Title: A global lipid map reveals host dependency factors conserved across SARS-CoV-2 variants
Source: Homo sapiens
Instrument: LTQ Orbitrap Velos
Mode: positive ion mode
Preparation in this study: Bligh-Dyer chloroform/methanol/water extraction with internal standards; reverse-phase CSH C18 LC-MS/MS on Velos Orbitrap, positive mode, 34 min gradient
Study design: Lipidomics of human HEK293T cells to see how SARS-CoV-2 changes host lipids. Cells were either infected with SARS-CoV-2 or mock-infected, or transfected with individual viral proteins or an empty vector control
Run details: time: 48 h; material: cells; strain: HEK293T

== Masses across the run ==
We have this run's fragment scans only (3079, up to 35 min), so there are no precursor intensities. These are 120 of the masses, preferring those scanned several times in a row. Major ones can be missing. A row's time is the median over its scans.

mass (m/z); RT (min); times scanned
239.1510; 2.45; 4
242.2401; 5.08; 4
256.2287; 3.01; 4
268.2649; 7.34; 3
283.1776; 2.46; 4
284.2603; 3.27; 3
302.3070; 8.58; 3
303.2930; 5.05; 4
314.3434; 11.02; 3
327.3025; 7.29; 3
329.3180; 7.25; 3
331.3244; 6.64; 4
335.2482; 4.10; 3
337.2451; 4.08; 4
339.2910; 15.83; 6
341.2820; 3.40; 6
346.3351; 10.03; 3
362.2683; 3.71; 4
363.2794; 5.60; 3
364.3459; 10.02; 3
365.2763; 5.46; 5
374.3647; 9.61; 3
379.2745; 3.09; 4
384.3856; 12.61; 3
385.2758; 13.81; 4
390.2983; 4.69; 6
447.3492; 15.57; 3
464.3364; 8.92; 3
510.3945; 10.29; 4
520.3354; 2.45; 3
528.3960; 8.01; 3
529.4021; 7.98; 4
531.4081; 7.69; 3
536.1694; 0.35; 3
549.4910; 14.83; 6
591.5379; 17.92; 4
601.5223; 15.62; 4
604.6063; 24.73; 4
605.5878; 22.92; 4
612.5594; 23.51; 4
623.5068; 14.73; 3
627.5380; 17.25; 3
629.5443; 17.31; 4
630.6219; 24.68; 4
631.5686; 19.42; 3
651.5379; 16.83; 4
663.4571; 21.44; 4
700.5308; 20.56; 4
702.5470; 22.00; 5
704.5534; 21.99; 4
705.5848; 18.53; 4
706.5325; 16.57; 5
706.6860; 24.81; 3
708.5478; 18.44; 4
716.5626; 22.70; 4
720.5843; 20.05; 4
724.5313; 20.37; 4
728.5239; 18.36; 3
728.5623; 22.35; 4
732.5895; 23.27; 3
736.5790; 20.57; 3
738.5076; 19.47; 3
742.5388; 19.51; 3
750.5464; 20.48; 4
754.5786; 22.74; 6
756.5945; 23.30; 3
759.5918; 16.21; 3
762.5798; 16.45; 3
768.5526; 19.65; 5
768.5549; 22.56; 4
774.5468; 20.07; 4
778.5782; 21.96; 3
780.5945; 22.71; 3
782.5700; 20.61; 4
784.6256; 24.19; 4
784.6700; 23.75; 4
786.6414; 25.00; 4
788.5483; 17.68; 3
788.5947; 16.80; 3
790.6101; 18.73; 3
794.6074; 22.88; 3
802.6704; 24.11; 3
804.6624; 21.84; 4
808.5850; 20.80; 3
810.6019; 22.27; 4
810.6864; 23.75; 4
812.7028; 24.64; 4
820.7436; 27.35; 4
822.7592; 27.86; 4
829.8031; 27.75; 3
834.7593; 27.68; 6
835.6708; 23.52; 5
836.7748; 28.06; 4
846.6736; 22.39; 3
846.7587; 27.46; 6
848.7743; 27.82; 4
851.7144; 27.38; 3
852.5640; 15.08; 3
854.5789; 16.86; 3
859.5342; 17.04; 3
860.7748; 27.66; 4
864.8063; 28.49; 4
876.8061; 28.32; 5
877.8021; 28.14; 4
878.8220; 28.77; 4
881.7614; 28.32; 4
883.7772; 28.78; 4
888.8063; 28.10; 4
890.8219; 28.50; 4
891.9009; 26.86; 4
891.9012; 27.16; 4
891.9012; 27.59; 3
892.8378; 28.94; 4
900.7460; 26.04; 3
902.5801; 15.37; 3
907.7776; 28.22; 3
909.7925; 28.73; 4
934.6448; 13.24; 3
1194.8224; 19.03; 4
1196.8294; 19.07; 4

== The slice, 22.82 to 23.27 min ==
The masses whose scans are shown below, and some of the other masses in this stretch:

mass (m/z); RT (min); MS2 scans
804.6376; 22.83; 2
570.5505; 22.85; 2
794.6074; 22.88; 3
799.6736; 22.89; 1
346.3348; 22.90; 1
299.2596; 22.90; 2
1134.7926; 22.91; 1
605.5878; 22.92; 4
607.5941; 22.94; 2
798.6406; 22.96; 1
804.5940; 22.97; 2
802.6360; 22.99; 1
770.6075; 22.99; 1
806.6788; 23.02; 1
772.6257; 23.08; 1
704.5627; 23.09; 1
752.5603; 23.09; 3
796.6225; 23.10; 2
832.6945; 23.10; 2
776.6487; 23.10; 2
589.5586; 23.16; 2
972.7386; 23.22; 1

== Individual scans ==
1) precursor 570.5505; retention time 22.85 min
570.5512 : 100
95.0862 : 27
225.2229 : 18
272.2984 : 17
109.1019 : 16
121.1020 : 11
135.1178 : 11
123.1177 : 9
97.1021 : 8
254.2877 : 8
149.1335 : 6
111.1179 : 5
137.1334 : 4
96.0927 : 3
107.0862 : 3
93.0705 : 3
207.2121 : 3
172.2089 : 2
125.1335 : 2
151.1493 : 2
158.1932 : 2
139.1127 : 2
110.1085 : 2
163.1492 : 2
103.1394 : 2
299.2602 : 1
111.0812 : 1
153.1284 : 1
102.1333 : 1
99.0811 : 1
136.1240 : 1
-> Ion formula probably C35H72NO4+. A better scan would help confirm this.
Peak assignments: 93.0705 C7H9+ | 95.0862 C7H11+ | 97.1021 C7H13+ | 99.0811 C6H11O+ | 107.0862 C8H11+ | 109.1019 C8H13+ | 111.0812 C7H11O+ | 111.1179 C8H15+ | 121.1020 C9H13+ | 123.1177 C9H15+ | 125.1335 C9H17+ | 135.1178 C10H15+ | 137.1334 C10H17+ | 139.1127 C9H15O+ | 149.1335 C11H17+ | 151.1493 C11H19+ | 153.1284 C10H17O+ | 163.1492 C12H19+ | 207.2121 C15H27+ | 225.2229 C15H29O+ | 299.2602 C18H35O3+ | 570.5512 precursor

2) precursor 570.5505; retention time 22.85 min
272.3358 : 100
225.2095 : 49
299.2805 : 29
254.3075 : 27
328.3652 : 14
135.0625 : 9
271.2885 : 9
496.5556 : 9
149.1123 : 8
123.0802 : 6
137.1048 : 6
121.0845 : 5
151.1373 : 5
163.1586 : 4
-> Ion formula probably C35H72NO4+. A better scan would help confirm this. Much of the strong signal is not assigned to this ion.

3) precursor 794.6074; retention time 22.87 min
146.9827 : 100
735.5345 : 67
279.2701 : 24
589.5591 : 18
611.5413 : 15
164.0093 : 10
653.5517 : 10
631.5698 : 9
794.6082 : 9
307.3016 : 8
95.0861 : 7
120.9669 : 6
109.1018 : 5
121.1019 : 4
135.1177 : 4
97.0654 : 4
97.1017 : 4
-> Tentatively the lipid PC O-36:2 (C44H86NO7P, [M+Na]+).
Peak assignments: 95.0861 C7H11+ | 97.0654 C6H9O+ | 97.1017 C7H13+ | 109.1018 C8H13+ | 121.1019 C9H13+ | 135.1177 C10H15+ | 146.9827 C2H5NaO4P+ | 164.0093 C2H8NNaO4P+ | 279.2701 C19H35O+ | 307.3016 C21H39O+ | 589.5591 C39H73O3+ | 611.5413 C39H72NaO3+ | 631.5698 C41H75O4+ | 735.5345 C41H77NaO7P+ | 794.6082 precursor

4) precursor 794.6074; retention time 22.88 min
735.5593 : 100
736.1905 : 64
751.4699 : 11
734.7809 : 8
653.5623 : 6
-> Tentatively the lipid PC O-36:2 (C44H86NO7P, [M+Na]+). A better scan would help confirm this.

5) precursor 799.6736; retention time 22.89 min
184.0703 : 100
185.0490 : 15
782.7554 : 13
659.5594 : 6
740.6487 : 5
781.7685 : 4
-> Composition C46H92N2O6P+; not identified further. A better scan would help confirm this.

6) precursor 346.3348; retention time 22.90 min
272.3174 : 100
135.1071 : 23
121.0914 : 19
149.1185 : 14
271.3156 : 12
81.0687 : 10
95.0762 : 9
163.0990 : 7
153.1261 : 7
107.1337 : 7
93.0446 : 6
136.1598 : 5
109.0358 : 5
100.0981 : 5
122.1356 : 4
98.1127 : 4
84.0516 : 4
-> No confident formula. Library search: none.

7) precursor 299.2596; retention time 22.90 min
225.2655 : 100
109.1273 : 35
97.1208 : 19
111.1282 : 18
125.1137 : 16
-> C18H35O3+; most likely C18H34O3 as [M+H]+. No structure assigned. Much of the strong signal is not assigned to this ion.

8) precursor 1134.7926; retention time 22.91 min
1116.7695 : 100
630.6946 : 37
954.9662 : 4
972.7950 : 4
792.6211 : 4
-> Ion formula probably C60H112NO18+.

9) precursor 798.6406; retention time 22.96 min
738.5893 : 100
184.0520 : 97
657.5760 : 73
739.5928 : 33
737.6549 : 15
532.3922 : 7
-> Ion formula probably C46H89NO7P+. A better scan would help confirm this.
Peak assignments: 184.0520 C12H8O2+•

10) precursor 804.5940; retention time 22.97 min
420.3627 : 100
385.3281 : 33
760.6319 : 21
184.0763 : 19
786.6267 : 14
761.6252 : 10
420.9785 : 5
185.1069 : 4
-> Composition C47H83NO7P+; not identified further. A better scan would help confirm this.
Peak assignments: 184.0763 C12H10NO+ | 420.3627 C23H51NO3P+

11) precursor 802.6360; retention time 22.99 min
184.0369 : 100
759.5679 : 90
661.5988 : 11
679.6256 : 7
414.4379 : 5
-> Ion formula probably C45H89NO8P+. A better scan would help confirm this.

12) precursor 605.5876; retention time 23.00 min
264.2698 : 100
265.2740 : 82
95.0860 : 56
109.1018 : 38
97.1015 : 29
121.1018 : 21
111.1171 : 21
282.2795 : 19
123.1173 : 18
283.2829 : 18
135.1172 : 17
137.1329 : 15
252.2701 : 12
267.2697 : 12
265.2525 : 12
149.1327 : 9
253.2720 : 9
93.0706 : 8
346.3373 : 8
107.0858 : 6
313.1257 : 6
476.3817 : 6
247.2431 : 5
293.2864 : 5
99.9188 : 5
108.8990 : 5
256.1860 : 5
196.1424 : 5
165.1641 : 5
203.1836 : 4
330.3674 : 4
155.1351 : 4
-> Fragments with one fitting formula: 137.1329 C10H17+, 135.1172 C10H15+, 123.1173 C9H15+, 121.1018 C9H13+, 111.1171 C8H15+, 109.1018 C8H13+, 107.0858 C8H11+, 97.1015 C7H13+, 95.0860 C7H11+, 93.0706 C7H9+. No confident formula. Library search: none.

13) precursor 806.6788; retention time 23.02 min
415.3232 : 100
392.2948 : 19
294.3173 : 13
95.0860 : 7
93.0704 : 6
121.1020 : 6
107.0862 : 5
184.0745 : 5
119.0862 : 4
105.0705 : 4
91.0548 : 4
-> Fragments with one fitting formula: 121.1020 C9H13+, 95.0860 C7H11+, 93.0704 C7H9+. No confident formula. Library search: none.

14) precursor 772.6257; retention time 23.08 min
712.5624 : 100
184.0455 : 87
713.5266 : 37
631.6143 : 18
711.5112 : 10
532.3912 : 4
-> Ion formula probably C44H87NO7P+. A better scan would help confirm this.

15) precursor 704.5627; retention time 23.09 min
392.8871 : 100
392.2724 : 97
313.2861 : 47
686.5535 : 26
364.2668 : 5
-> Ion formula probably C39H79NO7P+.

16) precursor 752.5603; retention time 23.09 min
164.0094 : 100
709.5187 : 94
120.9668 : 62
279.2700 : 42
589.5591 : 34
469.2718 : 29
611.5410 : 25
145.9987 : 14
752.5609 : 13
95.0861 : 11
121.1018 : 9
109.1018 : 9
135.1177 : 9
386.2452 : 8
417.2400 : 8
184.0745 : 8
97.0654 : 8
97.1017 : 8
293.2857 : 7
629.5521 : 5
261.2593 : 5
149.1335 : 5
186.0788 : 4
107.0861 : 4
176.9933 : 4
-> Ion formula probably C41H80NNaO7P+. A better scan would help confirm this.
Peak assignments: 95.0861 C7H11+ | 97.0654 C6H9O+ | 97.1017 C7H13+ | 107.0861 C8H11+ | 109.1018 C8H13+ | 121.1018 C9H13+ | 135.1177 C10H15+ | 145.9987 C2H6NNaO3P+ | 149.1335 C11H17+ | 164.0094 C2H8NNaO4P+ | 176.9933 C3H7NaO5P+ | 261.2593 C19H33+ | 279.2700 C19H35O+ | 293.2857 C20H37O+ | 386.2452 C18H38NNaO4P+ | 417.2400 C19H39NaO6P+ | 469.2718 C23H43NaO6P+ | 589.5591 C39H73O3+ | 611.5410 C39H72NaO3+ | 629.5521 C39H74NaO4+ | 709.5187 C39H75NaO7P+ | 752.5609 precursor

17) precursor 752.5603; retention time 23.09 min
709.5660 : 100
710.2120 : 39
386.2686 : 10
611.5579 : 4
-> Ion formula probably C41H80NNaO7P+. A better scan would help confirm this. Much of the strong signal is not assigned to this ion.

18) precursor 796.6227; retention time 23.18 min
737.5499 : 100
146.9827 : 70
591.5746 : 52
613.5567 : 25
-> Ion formula probably C44H88NNaO7P+.
Peak assignments: 146.9827 C2H5NaO4P+ | 591.5746 C39H75O3+ | 613.5567 C39H74NaO3+ | 737.5499 C41H79NaO7P+

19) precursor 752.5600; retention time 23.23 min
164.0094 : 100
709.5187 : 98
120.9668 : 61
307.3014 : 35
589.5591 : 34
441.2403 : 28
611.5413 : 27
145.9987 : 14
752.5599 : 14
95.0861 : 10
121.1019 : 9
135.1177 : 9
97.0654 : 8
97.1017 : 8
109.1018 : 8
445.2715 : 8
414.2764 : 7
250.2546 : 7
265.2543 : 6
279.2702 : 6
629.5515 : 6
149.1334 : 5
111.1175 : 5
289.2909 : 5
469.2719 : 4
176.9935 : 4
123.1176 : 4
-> C41H80NNaO7P+; most likely C41H80NO7P as [M+Na]+. No structure assigned. A better scan would help confirm this.
Peak assignments: 95.0861 C7H11+ | 97.0654 C6H9O+ | 97.1017 C7H13+ | 109.1018 C8H13+ | 111.1175 C8H15+ | 121.1019 C9H13+ | 123.1176 C9H15+ | 135.1177 C10H15+ | 145.9987 C2H6NNaO3P+ | 149.1334 C11H17+ | 164.0094 C2H8NNaO4P+ | 176.9935 C3H7NaO5P+ | 250.2546 C17H32N+ | 265.2543 C18H33O+ | 279.2702 C19H35O+ | 289.2909 C21H37+ | 307.3014 C21H39O+ | 414.2764 C20H42NNaO4P+ | 441.2403 C21H39NaO6P+ | 445.2715 C21H43NaO6P+ | 469.2719 C23H43NaO6P+ | 589.5591 C39H73O3+ | 611.5413 C39H72NaO3+ | 629.5515 C39H74NaO4+ | 709.5187 C39H75NaO7P+ | 752.5599 precursor

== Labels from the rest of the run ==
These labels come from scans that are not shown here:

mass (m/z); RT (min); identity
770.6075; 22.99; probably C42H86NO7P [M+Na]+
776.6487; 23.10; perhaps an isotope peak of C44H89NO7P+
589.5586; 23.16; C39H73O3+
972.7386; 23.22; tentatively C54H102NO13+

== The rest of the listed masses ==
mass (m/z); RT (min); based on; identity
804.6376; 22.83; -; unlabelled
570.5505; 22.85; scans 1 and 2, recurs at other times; tentatively C35H72NO4+ (perhaps background, or a peak's tail)
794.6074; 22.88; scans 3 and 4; tentatively PC O-36:2, C44H86NO7P [M+Na]+
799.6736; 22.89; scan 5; probably C46H92N2O6P+
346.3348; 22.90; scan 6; unlabelled
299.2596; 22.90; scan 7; probably C18H34O3 [M+H]+ (the spectrum may be mixed)
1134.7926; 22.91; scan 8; tentatively C60H112NO18+
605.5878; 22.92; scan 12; unlabelled
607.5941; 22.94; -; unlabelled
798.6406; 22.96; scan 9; tentatively C46H89NO7P+
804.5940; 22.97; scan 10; probably C47H83NO7P+
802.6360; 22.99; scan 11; tentatively C45H89NO8P+
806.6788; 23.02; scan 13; unlabelled
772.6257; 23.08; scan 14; tentatively C44H87NO7P+
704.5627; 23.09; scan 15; tentatively C39H79NO7P+
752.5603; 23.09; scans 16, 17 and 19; probably C41H80NO7P [M+Na]+
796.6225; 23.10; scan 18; tentatively C44H88NNaO7P+
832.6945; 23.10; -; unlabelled